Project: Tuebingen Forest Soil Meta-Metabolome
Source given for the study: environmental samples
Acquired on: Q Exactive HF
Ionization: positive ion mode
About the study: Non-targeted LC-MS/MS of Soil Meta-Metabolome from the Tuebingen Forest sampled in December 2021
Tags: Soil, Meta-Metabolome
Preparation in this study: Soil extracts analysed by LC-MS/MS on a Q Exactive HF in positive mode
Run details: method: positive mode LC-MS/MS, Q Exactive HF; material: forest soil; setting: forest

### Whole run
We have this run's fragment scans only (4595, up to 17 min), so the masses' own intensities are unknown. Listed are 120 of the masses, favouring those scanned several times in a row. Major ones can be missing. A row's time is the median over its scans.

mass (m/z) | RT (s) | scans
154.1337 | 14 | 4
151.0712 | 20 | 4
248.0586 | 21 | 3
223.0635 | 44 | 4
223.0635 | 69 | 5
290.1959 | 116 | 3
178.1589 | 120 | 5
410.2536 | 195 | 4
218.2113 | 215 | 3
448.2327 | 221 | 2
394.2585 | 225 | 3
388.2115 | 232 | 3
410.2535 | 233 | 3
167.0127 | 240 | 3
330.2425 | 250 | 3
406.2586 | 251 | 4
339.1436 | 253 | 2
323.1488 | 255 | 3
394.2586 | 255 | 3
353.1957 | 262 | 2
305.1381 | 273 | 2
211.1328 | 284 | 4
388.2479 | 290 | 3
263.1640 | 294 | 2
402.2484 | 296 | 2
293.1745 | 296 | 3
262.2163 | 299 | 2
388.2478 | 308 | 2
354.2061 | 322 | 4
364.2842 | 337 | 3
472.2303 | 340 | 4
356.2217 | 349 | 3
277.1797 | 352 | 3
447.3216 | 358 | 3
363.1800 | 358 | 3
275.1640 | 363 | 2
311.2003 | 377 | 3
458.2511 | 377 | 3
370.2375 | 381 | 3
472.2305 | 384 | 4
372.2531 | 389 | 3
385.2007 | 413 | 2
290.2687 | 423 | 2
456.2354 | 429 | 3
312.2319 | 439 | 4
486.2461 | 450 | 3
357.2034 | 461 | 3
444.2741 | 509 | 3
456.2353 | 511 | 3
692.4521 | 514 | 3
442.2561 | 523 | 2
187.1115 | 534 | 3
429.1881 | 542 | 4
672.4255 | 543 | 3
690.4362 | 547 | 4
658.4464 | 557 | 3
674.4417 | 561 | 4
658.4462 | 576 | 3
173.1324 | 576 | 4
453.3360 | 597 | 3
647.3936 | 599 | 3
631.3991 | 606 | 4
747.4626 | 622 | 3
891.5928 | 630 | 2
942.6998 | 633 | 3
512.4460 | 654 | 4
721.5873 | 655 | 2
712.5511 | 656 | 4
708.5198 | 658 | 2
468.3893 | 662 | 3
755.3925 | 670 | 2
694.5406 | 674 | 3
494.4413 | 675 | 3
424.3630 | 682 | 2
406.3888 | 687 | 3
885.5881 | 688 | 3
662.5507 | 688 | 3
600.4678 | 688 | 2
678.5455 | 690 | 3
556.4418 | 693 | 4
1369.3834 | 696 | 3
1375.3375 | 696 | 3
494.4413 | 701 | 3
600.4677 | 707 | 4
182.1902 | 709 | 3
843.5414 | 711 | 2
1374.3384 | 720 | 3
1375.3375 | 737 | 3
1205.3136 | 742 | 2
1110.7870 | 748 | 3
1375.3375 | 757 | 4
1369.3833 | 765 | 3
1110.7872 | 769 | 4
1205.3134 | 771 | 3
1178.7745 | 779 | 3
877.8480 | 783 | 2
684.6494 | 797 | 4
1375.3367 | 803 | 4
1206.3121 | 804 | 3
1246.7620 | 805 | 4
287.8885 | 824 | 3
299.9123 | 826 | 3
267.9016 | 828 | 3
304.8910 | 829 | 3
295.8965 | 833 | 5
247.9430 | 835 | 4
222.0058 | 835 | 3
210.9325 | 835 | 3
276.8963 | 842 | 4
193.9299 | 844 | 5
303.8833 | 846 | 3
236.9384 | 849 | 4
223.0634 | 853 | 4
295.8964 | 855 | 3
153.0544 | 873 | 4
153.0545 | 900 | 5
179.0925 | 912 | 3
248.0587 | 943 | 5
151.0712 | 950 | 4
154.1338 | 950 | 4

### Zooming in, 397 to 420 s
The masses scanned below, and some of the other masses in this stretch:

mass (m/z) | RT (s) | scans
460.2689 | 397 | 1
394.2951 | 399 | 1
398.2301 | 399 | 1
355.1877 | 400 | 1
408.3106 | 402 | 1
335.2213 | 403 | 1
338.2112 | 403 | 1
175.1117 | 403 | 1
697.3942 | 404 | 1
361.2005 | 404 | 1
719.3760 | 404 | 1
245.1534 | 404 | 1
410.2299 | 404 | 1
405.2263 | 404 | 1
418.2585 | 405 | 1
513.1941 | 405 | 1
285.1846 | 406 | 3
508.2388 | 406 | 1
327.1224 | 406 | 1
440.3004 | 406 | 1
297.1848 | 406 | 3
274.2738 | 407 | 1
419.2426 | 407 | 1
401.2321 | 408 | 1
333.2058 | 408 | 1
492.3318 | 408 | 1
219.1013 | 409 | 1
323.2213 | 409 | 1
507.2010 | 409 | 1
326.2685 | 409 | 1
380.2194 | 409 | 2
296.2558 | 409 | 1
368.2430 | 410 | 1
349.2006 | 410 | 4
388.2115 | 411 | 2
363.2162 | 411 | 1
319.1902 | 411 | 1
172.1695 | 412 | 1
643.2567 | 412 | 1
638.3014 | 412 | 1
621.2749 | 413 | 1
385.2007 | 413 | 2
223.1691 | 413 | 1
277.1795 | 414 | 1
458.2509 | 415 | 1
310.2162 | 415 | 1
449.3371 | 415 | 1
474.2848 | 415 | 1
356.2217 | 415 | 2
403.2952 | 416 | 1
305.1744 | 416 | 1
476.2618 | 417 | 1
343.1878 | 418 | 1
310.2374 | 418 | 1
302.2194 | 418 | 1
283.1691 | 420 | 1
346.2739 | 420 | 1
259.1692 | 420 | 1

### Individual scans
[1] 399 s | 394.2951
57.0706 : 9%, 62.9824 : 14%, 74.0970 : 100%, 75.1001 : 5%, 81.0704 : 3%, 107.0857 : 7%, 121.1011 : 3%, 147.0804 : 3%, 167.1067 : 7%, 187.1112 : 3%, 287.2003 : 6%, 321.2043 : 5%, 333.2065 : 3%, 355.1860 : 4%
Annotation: Ion formula C23H40NO4+; adduct and structure open. Estimated probability 0.94.
Peak formulas, by exact mass:
57.0706 C4H9+
74.0970 C4H12N+
107.0857 C8H11+
167.1067 C10H15O2+

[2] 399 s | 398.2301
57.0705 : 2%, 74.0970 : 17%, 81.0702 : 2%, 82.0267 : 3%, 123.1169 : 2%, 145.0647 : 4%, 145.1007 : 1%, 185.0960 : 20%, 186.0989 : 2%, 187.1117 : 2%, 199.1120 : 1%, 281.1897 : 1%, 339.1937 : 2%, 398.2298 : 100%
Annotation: Tentative composition C22H33NNaO4+. This ion alone may not settle the call. Estimated probability 0.75.
Peak formulas, by exact mass:
57.0705 C4H9+
74.0970 C4H12N+
81.0702 C6H9+
82.0267 C2H5NNaO+
123.1169 C9H15+
145.0647 C10H9O+
185.0960 C13H13O+
187.1117 C13H15O+
199.1120 C14H15O+ (loss of C8H18NNaO3)
281.1897 C20H25O+
339.1937 C20H28NaO3+ (loss of C2H5NO)
398.2298 precursor

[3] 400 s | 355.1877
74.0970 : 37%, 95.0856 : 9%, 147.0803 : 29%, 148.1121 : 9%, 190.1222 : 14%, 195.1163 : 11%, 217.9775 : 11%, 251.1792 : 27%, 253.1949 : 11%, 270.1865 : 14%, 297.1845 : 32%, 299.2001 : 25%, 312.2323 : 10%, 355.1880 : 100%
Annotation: Tentative composition C20H28NaO4+. Estimated probability 0.58.
Peak formulas, by exact mass:
95.0856 C7H11+
147.0803 C10H11O+
195.1163 C15H15+
251.1792 C19H23+
253.1949 C19H25+ (loss of CH3NaO4)
297.1845 C20H25O2+
355.1880 precursor

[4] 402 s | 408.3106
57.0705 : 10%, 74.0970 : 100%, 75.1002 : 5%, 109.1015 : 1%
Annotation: Ion formula C24H42NO4+; adduct and structure open. Estimated probability 0.95.
Peak formulas, by exact mass:
57.0705 C4H9+
74.0970 C4H12N+

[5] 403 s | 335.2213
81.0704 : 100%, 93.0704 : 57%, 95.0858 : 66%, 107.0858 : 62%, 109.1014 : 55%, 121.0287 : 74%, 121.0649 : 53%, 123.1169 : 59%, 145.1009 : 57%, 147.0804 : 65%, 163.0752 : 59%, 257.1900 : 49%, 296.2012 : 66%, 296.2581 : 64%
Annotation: C20H31O4+; most likely C20H30O4 as [M+H]+. No structure assigned. Estimated probability 0.88.
Peak formulas, by exact mass:
81.0704 C6H9+
93.0704 C7H9+
95.0858 C7H11+
107.0858 C8H11+
109.1014 C8H13+
121.0287 C7H5O2+
121.0649 C8H9O+
123.1169 C9H15+
147.0804 C10H11O+ (loss of C10H20O3)
163.0752 C10H11O2+ (loss of C10H20O2)
257.1900 C18H25O+ (loss of C2H6O3)

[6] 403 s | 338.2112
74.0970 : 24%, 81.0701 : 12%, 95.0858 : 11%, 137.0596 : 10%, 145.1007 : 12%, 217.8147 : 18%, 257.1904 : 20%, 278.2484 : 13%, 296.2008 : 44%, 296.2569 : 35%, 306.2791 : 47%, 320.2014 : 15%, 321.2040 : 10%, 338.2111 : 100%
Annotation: Tentative composition C22H28NO2+. Estimated probability 0.60.
Peak formulas, by exact mass:
74.0970 C4H12N+
81.0701 C6H9+
95.0858 C7H11+
137.0596 C8H9O2+
257.1904 C18H25O+ (loss of C4H3NO)
296.2008 C20H26NO+ (loss of C2H2O)
320.2014 C22H26NO+ (loss of H2O)
338.2111 precursor

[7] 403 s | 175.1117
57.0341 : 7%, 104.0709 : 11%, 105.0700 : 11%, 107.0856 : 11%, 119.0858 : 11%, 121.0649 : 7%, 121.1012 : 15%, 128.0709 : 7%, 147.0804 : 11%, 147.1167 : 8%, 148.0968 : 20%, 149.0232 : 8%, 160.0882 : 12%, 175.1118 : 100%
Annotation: Ion formula C12H15O+; adduct and structure open. Estimated probability 1.00.
Peak formulas, by exact mass:
57.0341 C3H5O+ (loss of C9H10)
105.0700 C8H9+ (loss of C4H6O)
107.0856 C8H11+ (loss of C4H4O)
119.0858 C9H11+ (loss of C3H4O)
121.0649 C8H9O+ (loss of C4H6)
147.0804 C10H11O+ (loss of C2H4)
160.0882 C11H12O+•
175.1118 precursor

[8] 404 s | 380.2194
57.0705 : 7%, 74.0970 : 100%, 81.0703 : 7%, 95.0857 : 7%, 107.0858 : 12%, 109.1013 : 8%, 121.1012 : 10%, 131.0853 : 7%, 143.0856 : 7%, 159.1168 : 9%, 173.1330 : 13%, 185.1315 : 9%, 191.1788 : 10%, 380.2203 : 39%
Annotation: C22H31NNaO3+; most likely C22H31NO3 as [M+Na]+. No structure assigned. This ion alone may not settle the call. Estimated probability 0.72.
Peak formulas, by exact mass:
57.0705 C4H9+
74.0970 C4H12N+
81.0703 C6H9+
95.0857 C7H11+
107.0858 C8H11+
109.1013 C8H13+
143.0856 C11H11+
191.1788 C14H23+ (loss of C8H8NNaO3)
380.2203 precursor

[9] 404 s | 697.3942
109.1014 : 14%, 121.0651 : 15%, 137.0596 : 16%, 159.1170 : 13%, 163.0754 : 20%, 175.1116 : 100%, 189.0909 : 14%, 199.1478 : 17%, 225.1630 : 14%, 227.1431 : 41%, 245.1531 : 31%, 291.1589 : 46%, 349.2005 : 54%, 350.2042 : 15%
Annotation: Tentative composition C40H57O10+. Estimated probability 0.77.
Peak formulas, by exact mass:
109.1014 C8H13+
121.0651 C8H9O+
137.0596 C8H9O2+
163.0754 C10H11O2+
175.1116 C12H15O+
189.0909 C12H13O2+
199.1478 C15H19+
225.1630 C17H21+
227.1431 C16H19O+
245.1531 C16H21O2+
291.1589 C17H23O4+
349.2005 C20H29O5+

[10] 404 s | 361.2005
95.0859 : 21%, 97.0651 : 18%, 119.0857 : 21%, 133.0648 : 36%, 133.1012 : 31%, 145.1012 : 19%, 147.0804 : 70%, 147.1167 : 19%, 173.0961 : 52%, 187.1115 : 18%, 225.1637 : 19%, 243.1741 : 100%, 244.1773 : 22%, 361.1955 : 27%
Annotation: C21H29O5+; most likely C21H28O5 as [M+H]+. No structure assigned. Estimated probability 0.96.
Peak formulas, by exact mass:
95.0859 C7H11+
97.0651 C6H9O+
119.0857 C9H11+
133.0648 C9H9O+
147.0804 C10H11O+
173.0961 C12H13O+ (loss of C9H16O4)
187.1115 C13H15O+ (loss of C8H14O4)
225.1637 C17H21+ (loss of C4H8O5)
243.1741 C17H23O+ (loss of C4H6O4)

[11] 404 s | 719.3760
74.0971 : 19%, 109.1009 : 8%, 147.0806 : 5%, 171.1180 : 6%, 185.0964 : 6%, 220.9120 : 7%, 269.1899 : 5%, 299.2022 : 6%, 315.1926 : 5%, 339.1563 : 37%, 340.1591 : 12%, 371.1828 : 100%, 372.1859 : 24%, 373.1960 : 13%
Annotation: Tentative composition C40H56NaO10+. Estimated probability 0.51.
Peak formulas, by exact mass:
109.1009 C8H13+
147.0806 C10H11O+
185.0964 C13H13O+
269.1899 C19H25O+
315.1926 C18H28NaO3+
339.1563 C19H24NaO4+
371.1828 C20H28NaO5+
373.1960 C29H25+

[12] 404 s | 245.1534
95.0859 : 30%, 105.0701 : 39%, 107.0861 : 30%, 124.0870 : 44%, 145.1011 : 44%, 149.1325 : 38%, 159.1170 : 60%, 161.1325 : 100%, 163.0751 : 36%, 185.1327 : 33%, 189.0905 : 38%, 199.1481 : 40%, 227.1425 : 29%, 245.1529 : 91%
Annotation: Ion formula C16H21O2+; adduct and structure open. Estimated probability 0.99.
Peak formulas, by exact mass:
95.0859 C7H11+ (loss of C9H10O2)
105.0701 C8H9+ (loss of C8H12O2)
107.0861 C8H11+ (loss of C8H10O2)
149.1325 C11H17+ (loss of C5H4O2)
161.1325 C12H17+ (loss of C4H4O2)
163.0751 C10H11O2+ (loss of C6H10)
185.1327 C14H17+ (loss of C2H4O2)
189.0905 C12H13O2+ (loss of C4H8)
199.1481 C15H19+ (loss of CH2O2)
227.1425 C16H19O+ (loss of H2O)
245.1529 precursor

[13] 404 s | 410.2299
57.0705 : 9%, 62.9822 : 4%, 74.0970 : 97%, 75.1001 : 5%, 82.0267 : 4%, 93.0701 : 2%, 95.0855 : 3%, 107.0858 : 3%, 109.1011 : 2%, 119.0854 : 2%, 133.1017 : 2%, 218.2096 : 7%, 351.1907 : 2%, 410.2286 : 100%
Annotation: Ion formula C23H33NNaO4+; adduct and structure open. This ion alone may not settle the call. Estimated probability 0.96.
Peak formulas, by exact mass:
57.0705 C4H9+
74.0970 C4H12N+
410.2286 precursor

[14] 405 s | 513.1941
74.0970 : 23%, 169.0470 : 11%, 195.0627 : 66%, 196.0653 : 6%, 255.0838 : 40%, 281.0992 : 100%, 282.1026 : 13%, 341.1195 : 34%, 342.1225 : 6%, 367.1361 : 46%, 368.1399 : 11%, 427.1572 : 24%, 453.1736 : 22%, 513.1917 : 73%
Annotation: C22H34NaO12+; most likely C22H34O12 as [M+Na]+. No structure assigned. Estimated probability 0.98.
Peak formulas, by exact mass:
169.0470 C6H10NaO4+
195.0627 C8H12NaO4+
255.0838 C10H16NaO6+
281.0992 C12H18NaO6+
367.1361 C16H24NaO8+ (loss of C6H10O4)
427.1572 C18H28NaO10+ (loss of C4H6O2)
453.1736 C20H30NaO10+ (loss of C2H4O2)
513.1917 precursor
Chance of each structure for C22H34O12 [M+Na]+:
CC(=O)OC(C)CC(=O)OC(C)CC(=O)OC(C)CC(=O)OC(C)CC(=O)OC(C)CC(=O)O (in silico) (0.12)
not listed (0.88)

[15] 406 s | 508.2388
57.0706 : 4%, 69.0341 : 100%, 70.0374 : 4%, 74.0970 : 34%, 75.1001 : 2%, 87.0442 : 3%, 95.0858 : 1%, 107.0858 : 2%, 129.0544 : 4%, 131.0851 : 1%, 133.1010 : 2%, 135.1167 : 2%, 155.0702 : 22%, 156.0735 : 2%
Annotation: Appears at about the same time as scan 14, and the two masses fit one molecule, C22H34O12, as [M+Na]+ there and [M+NH4]+ here. So this ion is probably C22H38NO12+.
Peak formulas, by exact mass:
69.0341 C4H5O+
129.0544 C6H9O3+
155.0702 C8H11O3+

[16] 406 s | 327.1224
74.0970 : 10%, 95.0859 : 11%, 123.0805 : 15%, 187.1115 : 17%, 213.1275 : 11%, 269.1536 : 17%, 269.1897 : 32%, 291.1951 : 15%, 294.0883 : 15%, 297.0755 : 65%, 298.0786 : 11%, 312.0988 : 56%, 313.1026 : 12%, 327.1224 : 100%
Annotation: C19H19O5+; most likely C19H18O5 as [M+H]+. No structure assigned. Estimated probability 0.98.
Peak formulas, by exact mass:
95.0859 C7H11+
123.0805 C8H11O+
187.1115 C13H15O+ (loss of C6H4O4)
213.1275 C15H17O+ (loss of C4H2O4)
294.0883 C18H14O4+•
297.0755 C17H13O5+ (loss of C2H6)
312.0988 C18H16O5+•
327.1224 precursor

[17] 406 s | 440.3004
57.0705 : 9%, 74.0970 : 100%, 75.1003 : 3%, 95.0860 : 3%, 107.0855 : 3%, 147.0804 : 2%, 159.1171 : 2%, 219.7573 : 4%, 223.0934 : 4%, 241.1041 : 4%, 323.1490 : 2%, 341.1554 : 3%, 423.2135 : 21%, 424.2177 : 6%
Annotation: Tentative composition C24H42NO6+. Estimated probability 0.68.
Peak formulas, by exact mass:
57.0705 C4H9+

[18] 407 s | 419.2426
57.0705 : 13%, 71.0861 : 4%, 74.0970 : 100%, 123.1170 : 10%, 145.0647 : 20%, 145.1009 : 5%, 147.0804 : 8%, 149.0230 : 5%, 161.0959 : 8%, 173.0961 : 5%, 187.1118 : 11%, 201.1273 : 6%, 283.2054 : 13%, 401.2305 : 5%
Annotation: C24H35O6+; most likely C24H34O6 as [M+H]+. No structure assigned. Much of the strong signal is not assigned to this ion.

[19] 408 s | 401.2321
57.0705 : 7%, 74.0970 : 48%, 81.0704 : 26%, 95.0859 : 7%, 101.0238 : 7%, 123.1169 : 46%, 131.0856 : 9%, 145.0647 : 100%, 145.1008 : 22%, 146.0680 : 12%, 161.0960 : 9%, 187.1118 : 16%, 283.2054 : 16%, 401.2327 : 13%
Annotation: Elutes with scan 18, and together they fit one molecule, C24H34O6, as [M+H]+ there and [M+H-H2O]+ here. The ion is then C24H33O5+.
Peak formulas, by exact mass:
57.0705 C4H9+
81.0704 C6H9+
95.0859 C7H11+
101.0238 C4H5O3+
123.1169 C9H15+
145.0647 C10H9O+
161.0960 C11H13O+
187.1118 C13H15O+
283.2054 C20H27O+ (loss of C4H6O4)
401.2327 precursor

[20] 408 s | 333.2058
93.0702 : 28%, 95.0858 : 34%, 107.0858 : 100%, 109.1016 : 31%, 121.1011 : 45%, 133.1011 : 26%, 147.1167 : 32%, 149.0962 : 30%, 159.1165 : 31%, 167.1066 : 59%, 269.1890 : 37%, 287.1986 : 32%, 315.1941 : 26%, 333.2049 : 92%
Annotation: Ion formula C20H29O4+; adduct and structure open. Estimated probability 1.00.
Peak formulas, by exact mass:
93.0702 C7H9+
95.0858 C7H11+
107.0858 C8H11+
109.1016 C8H13+
149.0962 C10H13O+ (loss of C10H16O3)
167.1066 C10H15O2+ (loss of C10H14O2)
333.2049 precursor

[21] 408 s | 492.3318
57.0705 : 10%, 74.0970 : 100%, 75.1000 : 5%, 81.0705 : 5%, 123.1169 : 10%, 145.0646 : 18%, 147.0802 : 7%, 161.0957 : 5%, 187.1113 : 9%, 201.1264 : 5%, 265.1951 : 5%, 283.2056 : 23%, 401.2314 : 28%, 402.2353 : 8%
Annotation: Ion formula C28H46NO6+; adduct and structure open. Estimated probability 0.93.
Peak formulas, by exact mass:
57.0705 C4H9+
81.0705 C6H9+
123.1169 C9H15+
145.0646 C10H9O+
147.0802 C10H11O+
161.0957 C11H13O+
187.1113 C13H15O+
265.1951 C20H25+
283.2056 C20H27O+

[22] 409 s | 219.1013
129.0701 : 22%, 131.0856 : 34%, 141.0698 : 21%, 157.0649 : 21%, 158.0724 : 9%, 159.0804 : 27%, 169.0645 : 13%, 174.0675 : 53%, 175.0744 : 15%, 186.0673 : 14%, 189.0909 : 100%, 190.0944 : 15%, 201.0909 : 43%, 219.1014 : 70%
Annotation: Ion formula C13H15O3+; adduct and structure open. Estimated probability 1.00.
Peak formulas, by exact mass:
129.0701 C10H9+ (loss of C3H6O3)
141.0698 C11H9+ (loss of C2H6O3)
157.0649 C11H9O+ (loss of C2H6O2)
159.0804 C11H11O+ (loss of C2H4O2)
169.0645 C12H9O+
174.0675 C11H10O2+•
186.0673 C12H10O2+•
189.0909 C12H13O2+ (loss of CH2O)
201.0909 C13H13O2+ (loss of H2O)
219.1014 precursor

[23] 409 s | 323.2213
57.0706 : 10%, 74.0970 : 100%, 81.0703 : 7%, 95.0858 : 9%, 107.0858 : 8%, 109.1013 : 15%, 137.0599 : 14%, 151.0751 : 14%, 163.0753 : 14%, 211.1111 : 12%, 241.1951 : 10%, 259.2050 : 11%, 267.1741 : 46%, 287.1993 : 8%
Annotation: C19H31O4+; most likely C19H30O4 as [M+H]+. No structure assigned.

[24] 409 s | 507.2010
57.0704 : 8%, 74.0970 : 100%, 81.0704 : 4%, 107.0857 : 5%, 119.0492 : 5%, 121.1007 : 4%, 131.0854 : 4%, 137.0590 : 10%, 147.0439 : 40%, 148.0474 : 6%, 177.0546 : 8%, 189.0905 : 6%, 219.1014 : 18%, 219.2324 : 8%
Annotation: Ion formula C29H31O8+; adduct and structure open. Much of the strong signal is not assigned to this ion.

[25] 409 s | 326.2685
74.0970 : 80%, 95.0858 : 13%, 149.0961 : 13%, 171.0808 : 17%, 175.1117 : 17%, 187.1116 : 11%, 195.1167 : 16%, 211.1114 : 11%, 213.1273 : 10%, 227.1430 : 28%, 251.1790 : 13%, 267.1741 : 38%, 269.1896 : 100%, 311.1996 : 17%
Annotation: Tentative composition C19H36NO3+. Much of the strong signal is not assigned to this ion.

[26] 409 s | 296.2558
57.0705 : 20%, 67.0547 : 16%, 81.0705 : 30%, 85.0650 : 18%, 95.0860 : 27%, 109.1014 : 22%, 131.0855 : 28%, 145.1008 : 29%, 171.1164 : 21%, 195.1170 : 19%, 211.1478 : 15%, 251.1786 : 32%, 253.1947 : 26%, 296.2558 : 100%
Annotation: Ion formula C16H35NNaO2+; adduct and structure open. This ion alone may not settle the call.

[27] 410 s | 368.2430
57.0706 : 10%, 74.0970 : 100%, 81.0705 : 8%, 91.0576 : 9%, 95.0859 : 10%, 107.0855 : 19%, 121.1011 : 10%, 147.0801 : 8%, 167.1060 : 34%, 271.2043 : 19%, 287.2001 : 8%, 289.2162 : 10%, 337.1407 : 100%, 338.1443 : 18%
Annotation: Tentative composition C20H34NO5+. Estimated probability 0.67.
Peak formulas, by exact mass:
57.0706 C4H9+
81.0705 C6H9+
95.0859 C7H11+
107.0855 C8H11+
147.0801 C10H11O+
167.1060 C10H15O2+
287.2001 C19H27O2+
289.2162 C19H29O2+ (loss of CH5NO3)

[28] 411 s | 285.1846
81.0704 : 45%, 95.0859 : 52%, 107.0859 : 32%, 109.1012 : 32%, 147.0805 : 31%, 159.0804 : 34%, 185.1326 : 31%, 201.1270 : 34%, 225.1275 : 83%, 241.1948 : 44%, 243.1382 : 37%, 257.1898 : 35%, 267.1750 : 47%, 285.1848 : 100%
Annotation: Ion formula C19H25O2+; adduct and structure open. Estimated probability 0.99.
Peak formulas, by exact mass:
81.0704 C6H9+
95.0859 C7H11+ (loss of C12H14O2)
107.0859 C8H11+ (loss of C11H14O2)
109.1012 C8H13+ (loss of C11H12O2)
147.0805 C10H11O+ (loss of C9H14O)
159.0804 C11H11O+ (loss of C8H14O)
185.1326 C14H17+ (loss of C5H8O2)
201.1270 C14H17O+ (loss of C5H8O)
225.1275 C16H17O+ (loss of C3H8O)
241.1948 C18H25+ (loss of CO2)
243.1382 C16H19O2+ (loss of C3H6)
257.1898 C18H25O+ (loss of CO)
267.1750 C19H23O+ (loss of H2O)
285.1848 precursor

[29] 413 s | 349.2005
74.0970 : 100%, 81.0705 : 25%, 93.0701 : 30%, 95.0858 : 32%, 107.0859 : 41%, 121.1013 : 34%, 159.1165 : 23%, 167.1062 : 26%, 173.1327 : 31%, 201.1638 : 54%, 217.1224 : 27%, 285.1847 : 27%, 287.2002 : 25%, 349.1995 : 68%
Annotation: C20H29O5+; most likely C20H28O5 as [M+H]+. No structure assigned. Estimated probability 0.74.
Peak formulas, by exact mass:
81.0705 C6H9+
93.0701 C7H9+
95.0858 C7H11+
107.0859 C8H11+
167.1062 C10H15O2+ (loss of C10H14O3)
201.1638 C15H21+ (loss of C5H8O5)
217.1224 C14H17O2+ (loss of C6H12O3)
285.1847 C19H25O2+ (loss of CH2O2 + H2O)
287.2002 C19H27O2+ (loss of CH2O3)
349.1995 precursor

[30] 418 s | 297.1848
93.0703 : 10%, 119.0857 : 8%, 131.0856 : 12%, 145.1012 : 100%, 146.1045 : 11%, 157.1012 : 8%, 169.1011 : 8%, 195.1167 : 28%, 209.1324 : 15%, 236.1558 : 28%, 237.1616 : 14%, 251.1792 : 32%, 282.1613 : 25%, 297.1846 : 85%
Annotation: Ion formula C20H25O2+; adduct and structure open. Estimated probability 1.00.
Peak formulas, by exact mass:
93.0703 C7H9+
119.0857 C9H11+ (loss of C11H14O2)
157.1012 C12H13+ (loss of C8H12O2)
169.1011 C13H13+ (loss of C7H12O2)
195.1167 C15H15+ (loss of C5H10O2)
209.1324 C16H17+ (loss of C4H8O2)
236.1558 C18H20+•
251.1792 C19H23+ (loss of CH2O2)
282.1613 C19H22O2+•
297.1846 precursor

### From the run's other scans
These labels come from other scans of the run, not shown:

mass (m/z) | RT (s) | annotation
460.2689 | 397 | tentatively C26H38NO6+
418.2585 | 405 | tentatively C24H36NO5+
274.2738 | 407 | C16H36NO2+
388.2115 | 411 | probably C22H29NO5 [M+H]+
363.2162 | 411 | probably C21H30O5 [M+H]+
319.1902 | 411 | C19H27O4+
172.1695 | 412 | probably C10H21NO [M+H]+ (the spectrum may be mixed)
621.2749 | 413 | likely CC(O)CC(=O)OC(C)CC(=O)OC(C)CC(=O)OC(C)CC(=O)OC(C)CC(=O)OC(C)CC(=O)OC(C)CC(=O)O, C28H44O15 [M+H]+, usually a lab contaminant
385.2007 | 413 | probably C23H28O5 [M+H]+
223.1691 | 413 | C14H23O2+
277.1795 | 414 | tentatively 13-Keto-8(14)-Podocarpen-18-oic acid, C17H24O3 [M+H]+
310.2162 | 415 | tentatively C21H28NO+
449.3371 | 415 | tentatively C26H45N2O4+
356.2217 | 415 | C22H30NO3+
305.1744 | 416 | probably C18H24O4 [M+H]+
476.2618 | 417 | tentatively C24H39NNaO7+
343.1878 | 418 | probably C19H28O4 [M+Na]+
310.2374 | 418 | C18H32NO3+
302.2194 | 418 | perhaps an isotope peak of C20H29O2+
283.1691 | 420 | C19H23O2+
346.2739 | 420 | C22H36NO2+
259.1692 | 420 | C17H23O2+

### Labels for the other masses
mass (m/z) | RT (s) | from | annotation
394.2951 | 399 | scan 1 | C23H40NO4+
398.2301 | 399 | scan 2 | tentatively C22H33NNaO4+
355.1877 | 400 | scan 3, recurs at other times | tentatively C20H28NaO4+ (perhaps background, or a peak's tail)
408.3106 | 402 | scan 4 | C24H42NO4+
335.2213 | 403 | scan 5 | probably C20H30O4 [M+H]+
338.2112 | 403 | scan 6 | tentatively C22H28NO2+
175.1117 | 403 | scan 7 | C12H15O+
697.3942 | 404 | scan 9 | tentatively C40H57O10+
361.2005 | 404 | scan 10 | probably C21H28O5 [M+H]+
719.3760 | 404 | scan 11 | tentatively C40H56NaO10+
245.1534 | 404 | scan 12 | C16H21O2+
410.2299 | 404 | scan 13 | probably C23H33NNaO4+
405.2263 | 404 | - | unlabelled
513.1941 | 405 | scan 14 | probably C22H34O12 [M+Na]+
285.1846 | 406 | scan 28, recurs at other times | C19H25O2+ (perhaps background, or a peak's tail)
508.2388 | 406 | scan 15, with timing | probably [M+NH4]+ of the molecule that gives 513.1941 (C22H34O12)
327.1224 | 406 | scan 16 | probably C19H18O5 [M+H]+
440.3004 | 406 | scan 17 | tentatively C24H42NO6+
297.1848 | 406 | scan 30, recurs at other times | C20H25O2+ (perhaps background, or a peak's tail)
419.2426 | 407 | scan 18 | probably C24H34O6 [M+H]+ (the spectrum may be mixed)
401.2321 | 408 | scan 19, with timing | probably [M+H-H2O]+ of the molecule that gives 419.2426 (C24H34O6)
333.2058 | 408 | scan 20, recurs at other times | C20H29O4+ (perhaps background, or a peak's tail)
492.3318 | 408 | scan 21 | C28H46NO6+
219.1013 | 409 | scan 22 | C13H15O3+
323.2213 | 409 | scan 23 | probably C19H30O4 [M+H]+
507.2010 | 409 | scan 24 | probably C29H31O8+ (the spectrum may be mixed)
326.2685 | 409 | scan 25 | tentatively C19H36NO3+ (the spectrum may be mixed)
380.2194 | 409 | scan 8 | probably C22H31NO3 [M+Na]+
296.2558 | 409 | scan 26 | probably C16H35NNaO2+
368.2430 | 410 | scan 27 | tentatively C20H34NO5+
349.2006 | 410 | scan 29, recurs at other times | probably C20H28O5 [M+H]+ (perhaps background, or a peak's tail)
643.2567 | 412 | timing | probably [M+Na]+ of the molecule that gives 621.2749 (C28H44O15), usually a lab contaminant
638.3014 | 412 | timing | probably [M+NH4]+ of the molecule that gives 621.2749 (C28H44O15), usually a lab contaminant
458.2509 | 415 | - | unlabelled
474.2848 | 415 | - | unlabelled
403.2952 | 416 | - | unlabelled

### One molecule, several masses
- At 405 s, 2 masses probably come from one molecule, C22H34O12: 513.1941 [M+Na]+ and 508.2388 [M+NH4]+.
- At 407 s, 2 masses probably come from one molecule, C24H34O6: 419.2426 [M+H]+ and 401.2321 [M+H-H2O]+.
- At 413 s, 3 masses probably come from one molecule, likely CC(O)CC(=O)OC(C)CC(=O)OC(C)CC(=O)OC(C)CC(=O)OC(C)CC(=O)OC(C)CC(=O)OC(C)CC(=O)O (C28H44O15), usually a lab contaminant: 621.2749 [M+H]+, 643.2567 [M+Na]+ and 638.3014 [M+NH4]+.